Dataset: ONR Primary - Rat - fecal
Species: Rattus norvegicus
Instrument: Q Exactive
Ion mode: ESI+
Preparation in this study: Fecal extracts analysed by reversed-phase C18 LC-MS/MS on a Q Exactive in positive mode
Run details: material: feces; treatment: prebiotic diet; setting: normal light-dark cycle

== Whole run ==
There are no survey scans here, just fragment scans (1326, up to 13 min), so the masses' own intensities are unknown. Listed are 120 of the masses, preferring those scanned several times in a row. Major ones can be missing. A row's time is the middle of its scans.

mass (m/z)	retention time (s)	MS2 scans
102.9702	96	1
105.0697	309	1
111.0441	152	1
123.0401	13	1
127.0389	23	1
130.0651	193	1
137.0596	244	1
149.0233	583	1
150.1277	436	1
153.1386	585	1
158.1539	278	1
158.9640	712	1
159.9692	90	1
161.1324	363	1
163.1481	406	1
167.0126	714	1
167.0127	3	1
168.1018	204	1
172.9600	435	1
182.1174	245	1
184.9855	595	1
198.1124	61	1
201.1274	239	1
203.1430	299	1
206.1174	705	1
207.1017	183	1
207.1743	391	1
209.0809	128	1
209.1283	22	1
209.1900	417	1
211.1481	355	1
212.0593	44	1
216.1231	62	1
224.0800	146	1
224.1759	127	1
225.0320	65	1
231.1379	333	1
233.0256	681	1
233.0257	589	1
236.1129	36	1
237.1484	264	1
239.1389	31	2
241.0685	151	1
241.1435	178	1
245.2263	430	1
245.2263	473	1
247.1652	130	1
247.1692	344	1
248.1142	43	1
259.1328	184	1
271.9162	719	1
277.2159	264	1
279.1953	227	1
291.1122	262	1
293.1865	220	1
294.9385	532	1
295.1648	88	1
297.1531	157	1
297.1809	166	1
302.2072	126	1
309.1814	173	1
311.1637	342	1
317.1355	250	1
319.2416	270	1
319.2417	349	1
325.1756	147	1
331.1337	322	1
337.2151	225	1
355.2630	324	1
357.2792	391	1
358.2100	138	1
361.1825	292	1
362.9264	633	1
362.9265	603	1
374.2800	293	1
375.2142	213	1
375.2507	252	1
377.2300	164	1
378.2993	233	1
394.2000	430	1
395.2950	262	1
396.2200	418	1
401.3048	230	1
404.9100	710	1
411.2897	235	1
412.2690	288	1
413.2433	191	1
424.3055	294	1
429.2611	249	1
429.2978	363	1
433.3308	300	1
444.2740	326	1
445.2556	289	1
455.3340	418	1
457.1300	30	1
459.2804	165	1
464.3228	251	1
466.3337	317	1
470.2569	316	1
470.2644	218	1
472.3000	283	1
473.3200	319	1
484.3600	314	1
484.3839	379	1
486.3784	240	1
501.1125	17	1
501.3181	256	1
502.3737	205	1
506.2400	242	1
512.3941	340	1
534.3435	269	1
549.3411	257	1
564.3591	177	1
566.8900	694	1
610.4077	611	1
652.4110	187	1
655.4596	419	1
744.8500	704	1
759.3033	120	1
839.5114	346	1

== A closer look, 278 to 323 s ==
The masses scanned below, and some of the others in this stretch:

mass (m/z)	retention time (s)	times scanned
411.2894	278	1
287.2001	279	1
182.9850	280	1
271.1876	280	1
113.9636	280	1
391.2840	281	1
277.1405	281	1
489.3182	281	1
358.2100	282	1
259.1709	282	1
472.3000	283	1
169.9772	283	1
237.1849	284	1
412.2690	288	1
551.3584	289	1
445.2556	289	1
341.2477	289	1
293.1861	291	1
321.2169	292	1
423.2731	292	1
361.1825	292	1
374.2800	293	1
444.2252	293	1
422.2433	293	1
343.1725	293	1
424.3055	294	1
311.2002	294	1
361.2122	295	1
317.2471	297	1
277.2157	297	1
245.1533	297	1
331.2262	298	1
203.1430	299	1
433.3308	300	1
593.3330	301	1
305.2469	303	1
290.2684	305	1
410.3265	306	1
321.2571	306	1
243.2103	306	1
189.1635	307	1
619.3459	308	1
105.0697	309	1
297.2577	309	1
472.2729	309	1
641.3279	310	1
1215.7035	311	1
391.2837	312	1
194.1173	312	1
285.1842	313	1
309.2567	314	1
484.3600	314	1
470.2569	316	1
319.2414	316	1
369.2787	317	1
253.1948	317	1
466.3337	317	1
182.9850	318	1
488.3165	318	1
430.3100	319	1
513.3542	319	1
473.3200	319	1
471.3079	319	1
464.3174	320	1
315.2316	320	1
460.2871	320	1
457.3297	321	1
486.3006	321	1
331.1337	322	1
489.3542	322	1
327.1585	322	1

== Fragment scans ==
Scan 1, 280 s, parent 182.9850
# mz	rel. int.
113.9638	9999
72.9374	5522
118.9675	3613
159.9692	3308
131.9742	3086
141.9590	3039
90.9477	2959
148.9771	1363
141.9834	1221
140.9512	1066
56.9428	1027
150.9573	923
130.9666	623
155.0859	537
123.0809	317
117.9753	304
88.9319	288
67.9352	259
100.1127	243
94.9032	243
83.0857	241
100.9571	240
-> Likely inorganic or metal-containing ion. (p = 0.80)

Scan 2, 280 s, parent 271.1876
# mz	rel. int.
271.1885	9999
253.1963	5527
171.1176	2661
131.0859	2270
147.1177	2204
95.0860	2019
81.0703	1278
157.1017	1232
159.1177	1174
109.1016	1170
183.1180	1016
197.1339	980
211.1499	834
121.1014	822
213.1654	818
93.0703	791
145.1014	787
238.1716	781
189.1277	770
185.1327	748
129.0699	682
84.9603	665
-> Unknown.

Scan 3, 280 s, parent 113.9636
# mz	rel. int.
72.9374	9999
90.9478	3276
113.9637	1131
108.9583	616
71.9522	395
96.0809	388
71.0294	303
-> Likely iron adduct ion: FeC2H4NO+. (p = 0.97)

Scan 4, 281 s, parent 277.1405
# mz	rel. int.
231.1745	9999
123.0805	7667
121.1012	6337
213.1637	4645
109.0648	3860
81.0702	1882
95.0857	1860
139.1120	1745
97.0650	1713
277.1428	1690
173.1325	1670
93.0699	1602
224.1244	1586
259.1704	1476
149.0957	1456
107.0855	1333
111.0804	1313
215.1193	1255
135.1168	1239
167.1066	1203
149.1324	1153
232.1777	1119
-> C14H22NaO4+; most likely C14H22O4 as [M+Na]+. No structure assigned. (p = 0.79).
Annotated peaks:
  m/z 81.0702 C6H9+
  m/z 93.0699 C7H9+
  m/z 95.0857 C7H11+
  m/z 97.0650 C6H9O+
  m/z 107.0855 C8H11+
  m/z 109.0648 C7H9O+
  m/z 111.0804 C7H11O+
  m/z 121.1012 C9H13+
  m/z 123.0805 C8H11O+
  m/z 135.1168 C10H15+
  m/z 139.1120 C9H15O+
  m/z 149.0957 C10H13O+
  m/z 149.1324 C11H17+
  m/z 167.1066 C10H15O2+
  m/z 173.1325 C13H17+
  m/z 277.1428 C14H22NaO4+ precursor

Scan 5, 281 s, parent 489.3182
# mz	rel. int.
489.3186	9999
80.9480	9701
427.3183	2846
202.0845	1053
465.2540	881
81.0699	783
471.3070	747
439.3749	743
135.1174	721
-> Composition C27H46NaO6+; not identified further. This scan alone may not settle the call.

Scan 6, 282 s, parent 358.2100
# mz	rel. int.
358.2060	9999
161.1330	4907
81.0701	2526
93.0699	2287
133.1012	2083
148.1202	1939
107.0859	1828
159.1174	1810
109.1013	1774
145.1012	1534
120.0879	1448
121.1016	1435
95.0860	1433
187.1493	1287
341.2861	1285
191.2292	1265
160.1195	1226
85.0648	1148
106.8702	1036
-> Low-mass fragments fit 161.1330 C12H17+, 159.1174 C12H15+, 145.1012 C11H13+, 133.1012 C10H13+, 121.1016 C9H13+, 109.1013 C8H13+, 107.0859 C8H11+, 95.0860 C7H11+, 93.0699 C7H9+, 85.0648 C5H9O+, 81.0701 C6H9+.

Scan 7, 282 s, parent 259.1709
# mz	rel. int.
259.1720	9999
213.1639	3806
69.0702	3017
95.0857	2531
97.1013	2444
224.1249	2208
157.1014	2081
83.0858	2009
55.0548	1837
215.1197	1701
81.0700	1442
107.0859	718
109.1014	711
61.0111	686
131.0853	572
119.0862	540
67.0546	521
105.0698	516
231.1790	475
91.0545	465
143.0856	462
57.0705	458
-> Low-mass fragments fit 157.1014 C12H13+, 143.0856 C11H11+, 131.0853 C10H11+, 119.0862 C9H11+, 109.1014 C8H13+, 107.0859 C8H11+, 105.0698 C8H9+, 97.1013 C7H13+, 95.0857 C7H11+, 91.0545 C7H7+, 83.0858 C6H11+, 81.0700 C6H9+, 69.0702 C5H9+, 67.0546 C5H7+, 57.0705 C4H9+, 55.0548 C4H7+.

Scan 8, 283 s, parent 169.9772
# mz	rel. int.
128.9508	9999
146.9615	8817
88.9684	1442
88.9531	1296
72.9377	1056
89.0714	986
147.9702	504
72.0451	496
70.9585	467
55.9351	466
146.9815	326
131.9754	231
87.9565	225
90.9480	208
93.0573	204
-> Likely inorganic or metal-containing ion. (p = 0.80)

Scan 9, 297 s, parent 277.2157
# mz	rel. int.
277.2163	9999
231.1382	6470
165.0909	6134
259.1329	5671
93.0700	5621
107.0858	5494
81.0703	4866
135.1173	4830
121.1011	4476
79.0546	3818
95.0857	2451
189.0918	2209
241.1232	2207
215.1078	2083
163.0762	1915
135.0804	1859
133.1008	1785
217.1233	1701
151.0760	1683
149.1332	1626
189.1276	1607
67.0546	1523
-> Composition C18H29O2+; not identified further. (p = 0.97).
Annotated peaks:
  m/z 67.0546 C5H7+
  m/z 79.0546 C6H7+
  m/z 81.0703 C6H9+
  m/z 93.0700 C7H9+
  m/z 95.0857 C7H11+
  m/z 107.0858 C8H11+
  m/z 121.1011 C9H13+
  m/z 133.1008 C10H13+
  m/z 135.0804 C9H11O+
  m/z 135.1173 C10H15+
  m/z 149.1332 C11H17+
  m/z 151.0760 C9H11O2+
  m/z 163.0762 C10H11O2+
  m/z 165.0909 C10H13O2+
  m/z 189.1276 C13H17O+ (loss of C5H12O)
  m/z 277.2163 C18H29O2+ precursor

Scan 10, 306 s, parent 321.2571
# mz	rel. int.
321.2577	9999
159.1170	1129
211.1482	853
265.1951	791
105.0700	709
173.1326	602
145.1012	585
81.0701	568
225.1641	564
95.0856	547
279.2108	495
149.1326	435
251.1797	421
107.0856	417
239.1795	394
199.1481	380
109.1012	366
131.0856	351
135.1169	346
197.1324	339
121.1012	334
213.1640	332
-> Best ion formula, uncertain: C24H33+. This scan alone may not settle the call. (p = 0.85).
Annotated peaks:
  m/z 81.0701 C6H9+
  m/z 95.0856 C7H11+
  m/z 105.0700 C8H9+
  m/z 107.0856 C8H11+
  m/z 109.1012 C8H13+
  m/z 121.1012 C9H13+
  m/z 131.0856 C10H11+
  m/z 135.1169 C10H15+
  m/z 145.1012 C11H13+
  m/z 149.1326 C11H17+
  m/z 159.1170 C12H15+
  m/z 173.1326 C13H17+
  m/z 197.1324 C15H17+
  m/z 199.1481 C15H19+
  m/z 211.1482 C16H19+
  m/z 213.1640 C16H21+
  m/z 225.1641 C17H21+ (loss of C7H12)
  m/z 239.1795 C18H23+ (loss of C6H10)
  m/z 251.1797 C19H23+ (loss of C5H10)
  m/z 265.1951 C20H25+ (loss of C4H8)
  m/z 279.2108 C21H27+ (loss of C3H6)
  m/z 321.2577 C24H33+ precursor
Candidates for C24H36O2 [M+H-2H2O]+, with the chance of each:
  0.26 CC12CCC(O)CC1=CC(O)C1C2CCC2(C)C(C3=CCCC3)CCC12
  0.05 CC#CC(C)(O)C1CCC2C3CC=C4CC(O)CCC4(C)C3CCC21C
  0.05 CC12CCC(C3=CCCC3)CC1=CC(O)C1C2CCC2(C)C(O)CCC12
  0.03 C=CCC1(O)CC2C3CC=C4CC(O)CCC4(C)C3CCC2(C)C1=CC
  0.61 none of these

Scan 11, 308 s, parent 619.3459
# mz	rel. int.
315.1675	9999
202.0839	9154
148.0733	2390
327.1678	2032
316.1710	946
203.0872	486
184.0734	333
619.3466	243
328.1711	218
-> [M+Na]+ of C33H48N4O6, probably Stercobilinogen, CCC1C(=O)NC(Cc2[nH]c(Cc3[nH]c(CC4NC(=O)C(C)C4CC)c(C)c3CCC(=O)O)c(CCC(=O)O)c2C)C1C. (p = 0.77).
Annotated peaks:
  m/z 148.0733 C7H11NNaO+
  m/z 202.0839 C10H13NNaO2+
  m/z 619.3466 C33H48N4NaO6+ precursor
Candidates for C33H48N4O6 [M+Na]+, with the chance of each:
  0.77 Stercobilinogen, CCC1C(=O)NC(Cc2[nH]c(Cc3[nH]c(CC4NC(=O)C(C)C4CC)c(C)c3CCC(=O)O)c(CCC(=O)O)c2C)C1C
  0.23 none of these

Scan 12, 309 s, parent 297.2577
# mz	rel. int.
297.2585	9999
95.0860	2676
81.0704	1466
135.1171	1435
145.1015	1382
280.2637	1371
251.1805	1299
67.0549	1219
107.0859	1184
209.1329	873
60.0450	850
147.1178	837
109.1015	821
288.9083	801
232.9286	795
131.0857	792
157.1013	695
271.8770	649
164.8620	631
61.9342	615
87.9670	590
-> Best ion formula, uncertain: C22H33+. (p = 0.70).
Annotated peaks:
  m/z 67.0549 C5H7+
  m/z 81.0704 C6H9+
  m/z 95.0860 C7H11+
  m/z 107.0859 C8H11+
  m/z 109.1015 C8H13+
  m/z 131.0857 C10H11+
  m/z 135.1171 C10H15+
  m/z 145.1015 C11H13+
  m/z 147.1178 C11H15+
  m/z 157.1013 C12H13+
  m/z 297.2585 C22H33+ precursor

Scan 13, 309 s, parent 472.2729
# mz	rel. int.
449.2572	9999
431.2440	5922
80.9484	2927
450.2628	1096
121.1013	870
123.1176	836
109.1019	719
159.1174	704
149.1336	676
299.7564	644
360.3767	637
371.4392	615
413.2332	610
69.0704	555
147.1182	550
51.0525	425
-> Low-mass fragments fit 159.1174 C12H15+, 123.1176 C9H15+, 121.1013 C9H13+, 109.1019 C8H13+, 69.0704 C5H9+.

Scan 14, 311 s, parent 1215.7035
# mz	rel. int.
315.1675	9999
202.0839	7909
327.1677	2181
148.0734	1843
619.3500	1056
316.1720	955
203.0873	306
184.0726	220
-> Appears at about the same time as scan 11, and together they fit one molecule, C33H48N4O6, as [M+Na]+ there and [2M+Na]+ here. So this ion is probably C66H96N8NaO12+.
Annotated peaks:
  m/z 148.0734 C7H11NNaO+

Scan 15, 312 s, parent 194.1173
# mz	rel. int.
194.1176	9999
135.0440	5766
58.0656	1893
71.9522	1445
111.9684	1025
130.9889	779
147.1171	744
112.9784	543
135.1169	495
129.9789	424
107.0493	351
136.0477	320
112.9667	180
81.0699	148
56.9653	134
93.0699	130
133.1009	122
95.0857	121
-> C11H16NO2+; most likely C11H16NO2 as [M]+. No structure assigned. (p = 0.80).
Annotated peaks:
  m/z 58.0656 C3H8N+
  m/z 107.0493 C7H7O+ (loss of C4H9NO)
  m/z 135.0440 C8H7O2+ (loss of C3H9N)
  m/z 135.1169 C10H15+ (loss of CHNO2)
  m/z 194.1176 C11H16NO2+ precursor
Candidates for C11H16NO2 [M]+, with the chance of each:
  0.48 (4-carboxyphenyl)methyl-trimethylazanium, C[N+](C)(C)Cc1ccc(C(=O)O)cc1
  0.03 (3-carboxyphenyl)methyl-trimethylazanium, C[N+](C)(C)Cc1cccc(C(=O)O)c1
  0.49 none of these

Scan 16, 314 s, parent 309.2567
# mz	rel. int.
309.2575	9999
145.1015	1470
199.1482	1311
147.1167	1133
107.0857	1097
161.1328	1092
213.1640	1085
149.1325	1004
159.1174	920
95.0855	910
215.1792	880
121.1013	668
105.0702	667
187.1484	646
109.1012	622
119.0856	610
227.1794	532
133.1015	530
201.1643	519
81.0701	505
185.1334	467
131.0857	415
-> Best ion formula, uncertain: C23H33+. This scan alone may not settle the call. (p = 0.86).
Annotated peaks:
  m/z 81.0701 C6H9+
  m/z 95.0855 C7H11+
  m/z 105.0702 C8H9+
  m/z 107.0857 C8H11+
  m/z 109.1012 C8H13+
  m/z 119.0856 C9H11+
  m/z 121.1013 C9H13+
  m/z 131.0857 C10H11+
  m/z 133.1015 C10H13+
  m/z 145.1015 C11H13+
  m/z 147.1167 C11H15+
  m/z 149.1325 C11H17+
  m/z 159.1174 C12H15+
  m/z 161.1328 C12H17+
  m/z 185.1334 C14H17+
  m/z 187.1484 C14H19+
  m/z 199.1482 C15H19+
  m/z 201.1643 C15H21+
  m/z 213.1640 C16H21+ (loss of C7H12)
  m/z 215.1792 C16H23+ (loss of C7H10)
  m/z 227.1794 C17H23+ (loss of C6H10)
  m/z 309.2575 C23H33+ precursor

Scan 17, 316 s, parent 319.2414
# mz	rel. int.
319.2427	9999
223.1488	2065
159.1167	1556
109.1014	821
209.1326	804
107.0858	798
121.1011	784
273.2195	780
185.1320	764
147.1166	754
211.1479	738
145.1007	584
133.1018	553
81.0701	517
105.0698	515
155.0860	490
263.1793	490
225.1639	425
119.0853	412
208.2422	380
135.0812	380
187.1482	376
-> Best ion formula, uncertain: C24H31+. (p = 0.57).
Annotated peaks:
  m/z 81.0701 C6H9+
  m/z 105.0698 C8H9+
  m/z 107.0858 C8H11+
  m/z 109.1014 C8H13+
  m/z 119.0853 C9H11+
  m/z 121.1011 C9H13+
  m/z 133.1018 C10H13+
  m/z 145.1007 C11H13+
  m/z 147.1166 C11H15+
  m/z 155.0860 C12H11+
  m/z 159.1167 C12H15+
  m/z 185.1320 C14H17+
  m/z 187.1482 C14H19+
  m/z 209.1326 C16H17+
  m/z 211.1479 C16H19+
  m/z 223.1488 C17H19+ (loss of C7H12)
  m/z 225.1639 C17H21+ (loss of C7H10)
  m/z 263.1793 C20H23+ (loss of C4H8)
  m/z 319.2427 C24H31+ precursor

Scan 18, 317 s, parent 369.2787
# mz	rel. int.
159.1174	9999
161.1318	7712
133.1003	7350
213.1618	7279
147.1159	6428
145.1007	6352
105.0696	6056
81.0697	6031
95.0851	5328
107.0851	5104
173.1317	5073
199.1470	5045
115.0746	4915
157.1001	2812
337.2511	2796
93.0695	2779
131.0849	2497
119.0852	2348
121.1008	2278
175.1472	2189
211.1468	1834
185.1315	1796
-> C25H37O2+; most likely C25H40O4 as [M+H-2H2O]+. No structure assigned. (p = 0.86). Class: Steroids and steroid derivatives.
Annotated peaks:
  m/z 81.0697 C6H9+
  m/z 93.0695 C7H9+
  m/z 95.0851 C7H11+
  m/z 105.0696 C8H9+
  m/z 107.0851 C8H11+
  m/z 115.0746 C6H11O2+
  m/z 119.0852 C9H11+
  m/z 121.1008 C9H13+
  m/z 131.0849 C10H11+
  m/z 145.1007 C11H13+
  m/z 159.1174 C12H15+
  m/z 161.1318 C12H17+
  m/z 173.1317 C13H17+

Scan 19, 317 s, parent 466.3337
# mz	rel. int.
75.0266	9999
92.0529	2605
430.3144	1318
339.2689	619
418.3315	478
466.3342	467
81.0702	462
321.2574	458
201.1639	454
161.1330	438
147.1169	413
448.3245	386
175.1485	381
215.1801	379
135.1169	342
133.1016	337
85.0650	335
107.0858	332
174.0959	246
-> Tentatively CSCCNC(=O)CCC(C)C1CCC2C3CCC4CC(O)CCC4(C)C3CC(O)C12C or a related isomer (C27H47NO3S, [M+H]+). (p = 0.52). Class: Steroids and steroid derivatives.
Annotated peaks:
  m/z 75.0266 C3H7S+
  m/z 81.0702 C6H9+
  m/z 92.0529 C3H10NS+
  m/z 147.1169 C11H15+
  m/z 161.1330 C12H17+
  m/z 201.1639 C15H21+
  m/z 321.2574 C24H33+
  m/z 339.2689 C24H35O+
  m/z 418.3315 C26H44NO3+ (loss of CH4S)
  m/z 430.3144 C27H44NOS+ (loss of 2 H2O)
  m/z 466.3342 C27H48NO3S+ precursor
Candidates for C27H47NO3S [M+H]+, with the chance of each:
  0.25 CSCCNC(=O)CCC(C)C1CCC2C3CCC4CC(O)CCC4(C)C3CC(O)C12C
  0.19 CSCCNC(=O)CCC(C)C1CCC2C3C(O)CC4CC(O)CCC4(C)C3CCC12C
  0.56 none of these

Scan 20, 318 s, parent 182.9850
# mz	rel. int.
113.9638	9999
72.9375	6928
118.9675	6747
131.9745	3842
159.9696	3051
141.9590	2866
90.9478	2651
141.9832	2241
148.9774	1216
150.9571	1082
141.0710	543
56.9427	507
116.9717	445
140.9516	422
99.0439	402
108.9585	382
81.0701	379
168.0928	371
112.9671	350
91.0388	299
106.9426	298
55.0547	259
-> Likely inorganic or metal-containing ion. (p = 0.80)

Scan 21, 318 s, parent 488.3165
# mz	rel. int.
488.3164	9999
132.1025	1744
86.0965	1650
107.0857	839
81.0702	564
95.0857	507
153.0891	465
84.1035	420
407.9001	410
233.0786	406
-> Elutes with scan 19, and together they fit one molecule, C27H47NO3S, as [M+H]+ there and [M+Na]+ here. Tentatively CSCCNC(=O)CCC(C)C1CCC2C3CCC4CC(O)CCC4(C)C3CC(O)C12C or a related isomer (C27H47NO3S, [M+Na]+). (p = 0.52). Class: Steroids and steroid derivatives. Another ion of the same compound would help confirm this.
Annotated peaks:
  m/z 81.0702 C6H9+
  m/z 86.0965 C5H12N+
  m/z 95.0857 C7H11+
  m/z 107.0857 C8H11+
  m/z 132.1025 C6H14NO2+
  m/z 153.0891 C7H14NaO2+
  m/z 488.3164 C27H47NNaO3S+ precursor

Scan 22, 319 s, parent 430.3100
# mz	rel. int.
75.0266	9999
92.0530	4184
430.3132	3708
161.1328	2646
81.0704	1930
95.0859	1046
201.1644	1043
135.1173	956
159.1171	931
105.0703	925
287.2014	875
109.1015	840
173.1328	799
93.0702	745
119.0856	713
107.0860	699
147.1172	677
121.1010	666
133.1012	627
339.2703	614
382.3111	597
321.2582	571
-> Low-mass fragments fit 173.1328 C13H17+, 161.1328 C12H17+, 159.1171 C12H15+, 147.1172 C11H15+, 135.1173 C10H15+, 133.1012 C10H13+, 121.1010 C9H13+, 119.0856 C9H11+, 109.1015 C8H13+, 107.0860 C8H11+, 105.0703 C8H9+, 95.0859 C7H11+, 93.0702 C7H9+, 81.0704 C6H9+.

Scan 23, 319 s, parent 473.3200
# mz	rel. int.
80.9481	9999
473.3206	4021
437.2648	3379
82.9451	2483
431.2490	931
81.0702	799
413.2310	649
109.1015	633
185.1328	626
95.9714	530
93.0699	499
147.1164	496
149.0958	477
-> Low-mass fragments fit 109.1015 C8H13+, 81.0702 C6H9+.

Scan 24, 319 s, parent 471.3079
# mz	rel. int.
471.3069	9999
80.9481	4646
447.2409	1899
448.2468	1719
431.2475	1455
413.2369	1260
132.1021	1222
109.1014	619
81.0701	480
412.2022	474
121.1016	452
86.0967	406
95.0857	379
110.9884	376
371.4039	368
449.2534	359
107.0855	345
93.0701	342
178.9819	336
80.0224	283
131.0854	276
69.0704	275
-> Best ion formula, uncertain: C27H44NaO5+. Much of the strong signal is not assigned to this ion.

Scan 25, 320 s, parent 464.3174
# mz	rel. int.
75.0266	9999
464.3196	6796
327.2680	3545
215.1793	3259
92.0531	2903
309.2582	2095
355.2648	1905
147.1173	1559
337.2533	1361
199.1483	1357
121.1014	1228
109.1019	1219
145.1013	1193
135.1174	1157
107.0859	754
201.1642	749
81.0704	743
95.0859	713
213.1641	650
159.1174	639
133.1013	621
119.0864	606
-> C27H46NO3S+; most likely C27H45NO3S as [M+H]+. No structure assigned. (p = 0.71).
Annotated peaks:
  m/z 75.0266 C3H7S+
  m/z 81.0704 C6H9+
  m/z 92.0531 C3H10NS+
  m/z 95.0859 C7H11+
  m/z 107.0859 C8H11+
  m/z 109.1019 C8H13+
  m/z 119.0864 C9H11+
  m/z 121.1014 C9H13+
  m/z 133.1013 C10H13+
  m/z 135.1174 C10H15+
  m/z 145.1013 C11H13+
  m/z 147.1173 C11H15+
  m/z 159.1174 C12H15+
  m/z 199.1483 C15H19+
  m/z 201.1642 C15H21+
  m/z 213.1641 C16H21+
  m/z 215.1793 C16H23+
  m/z 309.2582 C23H33+
  m/z 327.2680 C23H35O+
  m/z 337.2533 C24H33O+
  m/z 355.2648 C24H35O2+
  m/z 464.3196 C27H46NO3S+ precursor
Candidates for C27H45NO3S [M+H]+, with the chance of each:
  0.12 CSCCNC(=O)CCC(C)C1CCC2C3CCC4CC(O)CCC4(C)C3CC(=O)C12C (in silico)
  0.88 none of these

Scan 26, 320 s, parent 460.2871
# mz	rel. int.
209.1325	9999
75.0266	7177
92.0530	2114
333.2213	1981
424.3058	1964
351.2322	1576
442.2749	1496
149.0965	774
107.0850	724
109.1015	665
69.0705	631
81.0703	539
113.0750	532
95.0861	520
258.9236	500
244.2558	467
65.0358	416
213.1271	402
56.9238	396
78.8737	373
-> Ranked ion formulas (unconfirmed): C27H42NO3S+, score 0.68. If C27H42NO3S+: assigned product ions: 351.2322 C24H31O2+, 333.2213 C24H29O+, 213.1271 C15H17O+, 209.1325 C16H17+, 149.0965 C10H13O+, 109.1015 C8H13+, 107.0850 C8H11+, 95.0861 C7H11+, 92.0530 C3H10NS+, 81.0703 C6H9+, 75.0266 C3H7S+, 69.0705 C5H9+.

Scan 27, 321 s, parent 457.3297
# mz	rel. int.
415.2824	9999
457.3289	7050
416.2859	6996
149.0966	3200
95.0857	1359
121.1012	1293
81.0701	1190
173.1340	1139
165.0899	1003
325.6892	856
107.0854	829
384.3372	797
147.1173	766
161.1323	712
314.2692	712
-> Best ion formula, uncertain: C29H45O4+. This scan alone may not settle the call.

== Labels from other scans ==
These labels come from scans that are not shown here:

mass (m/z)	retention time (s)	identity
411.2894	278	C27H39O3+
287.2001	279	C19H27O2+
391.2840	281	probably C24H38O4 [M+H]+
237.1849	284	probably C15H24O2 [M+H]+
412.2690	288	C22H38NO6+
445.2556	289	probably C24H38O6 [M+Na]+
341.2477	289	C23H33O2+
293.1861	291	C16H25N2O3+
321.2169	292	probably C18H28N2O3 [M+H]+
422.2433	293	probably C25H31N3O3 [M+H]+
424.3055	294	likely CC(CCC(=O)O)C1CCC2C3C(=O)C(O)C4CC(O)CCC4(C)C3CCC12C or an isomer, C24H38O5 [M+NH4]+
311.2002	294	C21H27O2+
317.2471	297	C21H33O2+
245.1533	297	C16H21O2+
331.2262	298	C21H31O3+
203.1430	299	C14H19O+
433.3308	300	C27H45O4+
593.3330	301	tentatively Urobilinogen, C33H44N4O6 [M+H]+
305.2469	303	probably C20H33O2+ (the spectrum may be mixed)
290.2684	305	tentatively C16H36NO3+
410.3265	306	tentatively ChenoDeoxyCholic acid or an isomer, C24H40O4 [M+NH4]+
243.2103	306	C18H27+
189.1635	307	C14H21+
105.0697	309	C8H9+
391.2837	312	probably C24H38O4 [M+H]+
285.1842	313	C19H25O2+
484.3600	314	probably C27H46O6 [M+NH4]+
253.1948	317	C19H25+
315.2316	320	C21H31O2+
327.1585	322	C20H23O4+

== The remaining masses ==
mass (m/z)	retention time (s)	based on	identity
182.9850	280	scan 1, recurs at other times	probably an inorganic or metal-containing ion (perhaps background, or a peak's tail)
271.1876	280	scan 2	unlabelled
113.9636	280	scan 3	probably an iron adduct ion
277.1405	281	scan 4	probably C14H22O4 [M+Na]+
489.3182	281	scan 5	probably C27H46NaO6+
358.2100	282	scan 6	unlabelled
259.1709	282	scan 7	unlabelled
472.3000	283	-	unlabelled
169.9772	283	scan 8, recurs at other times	probably an inorganic or metal-containing ion (perhaps background, or a peak's tail)
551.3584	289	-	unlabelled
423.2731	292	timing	probably [M+H]+ of the molecule that gives 445.2556 (C24H38O6)
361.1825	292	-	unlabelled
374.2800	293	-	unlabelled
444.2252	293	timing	probably [M+Na]+ of the molecule that gives 422.2433 (C25H31N3O3)
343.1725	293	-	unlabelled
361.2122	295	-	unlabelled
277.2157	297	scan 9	C18H29O2+
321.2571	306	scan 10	tentatively C24H33+
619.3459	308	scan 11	likely Stercobilinogen, C33H48N4O6 [M+Na]+
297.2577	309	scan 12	tentatively C22H33+
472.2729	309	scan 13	unlabelled
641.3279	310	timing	probably [M+2Na-H]+ of the molecule that gives 619.3459 (likely Stercobilinogen)
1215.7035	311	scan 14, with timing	probably [2M+Na]+ of the molecule that gives 619.3459 (likely Stercobilinogen)
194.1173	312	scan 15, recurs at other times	probably C11H16NO2 [M]+ (perhaps background, or a peak's tail)
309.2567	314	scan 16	tentatively C23H33+
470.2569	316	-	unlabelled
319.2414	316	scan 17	tentatively C24H31+
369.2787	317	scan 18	probably C25H40O4 [M+H-2H2O]+
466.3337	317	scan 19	tentatively CSCCNC(=O)CCC(C)C1CCC2C3CCC4CC(O)CCC4(C)C3CC(O)C12C or an isomer, C27H47NO3S [M+H]+
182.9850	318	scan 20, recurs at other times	probably an inorganic or metal-containing ion (perhaps background, or a peak's tail)
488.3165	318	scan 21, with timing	probably [M+Na]+ of the molecule that gives 466.3337 (C27H47NO3S)
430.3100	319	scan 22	unlabelled
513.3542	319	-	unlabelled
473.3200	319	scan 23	unlabelled
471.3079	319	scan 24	tentatively C27H44NaO5+ (the spectrum may be mixed)
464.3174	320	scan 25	probably C27H45NO3S [M+H]+
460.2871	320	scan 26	unlabelled
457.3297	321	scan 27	tentatively C29H45O4+
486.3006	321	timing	probably [M+Na]+ of the molecule that gives 464.3174 (C27H45NO3S)
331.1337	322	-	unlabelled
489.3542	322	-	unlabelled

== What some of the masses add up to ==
- At 289 s, 2 masses probably come from one molecule, C24H38O6: 445.2556 [M+Na]+ and 423.2731 [M+H]+.
- At 293 s, 2 masses probably come from one molecule, C25H31N3O3: 422.2433 [M+H]+ and 444.2252 [M+Na]+.
- At 308 s, 3 masses probably come from one molecule, likely Stercobilinogen (C33H48N4O6): 619.3459 [M+Na]+, 641.3279 [M+2Na-H]+ and 1215.7035 [2M+Na]+.
- At 317 s, 2 masses probably come from one molecule, tentatively CSCCNC(=O)CCC(C)C1CCC2C3CCC4CC(O)CCC4(C)C3CC(O)C12C or an isomer (C27H47NO3S): 466.3337 [M+H]+ and 488.3165 [M+Na]+.
- At 320 s, 2 masses probably come from one molecule, C27H45NO3S: 464.3174 [M+H]+ and 486.3006 [M+Na]+.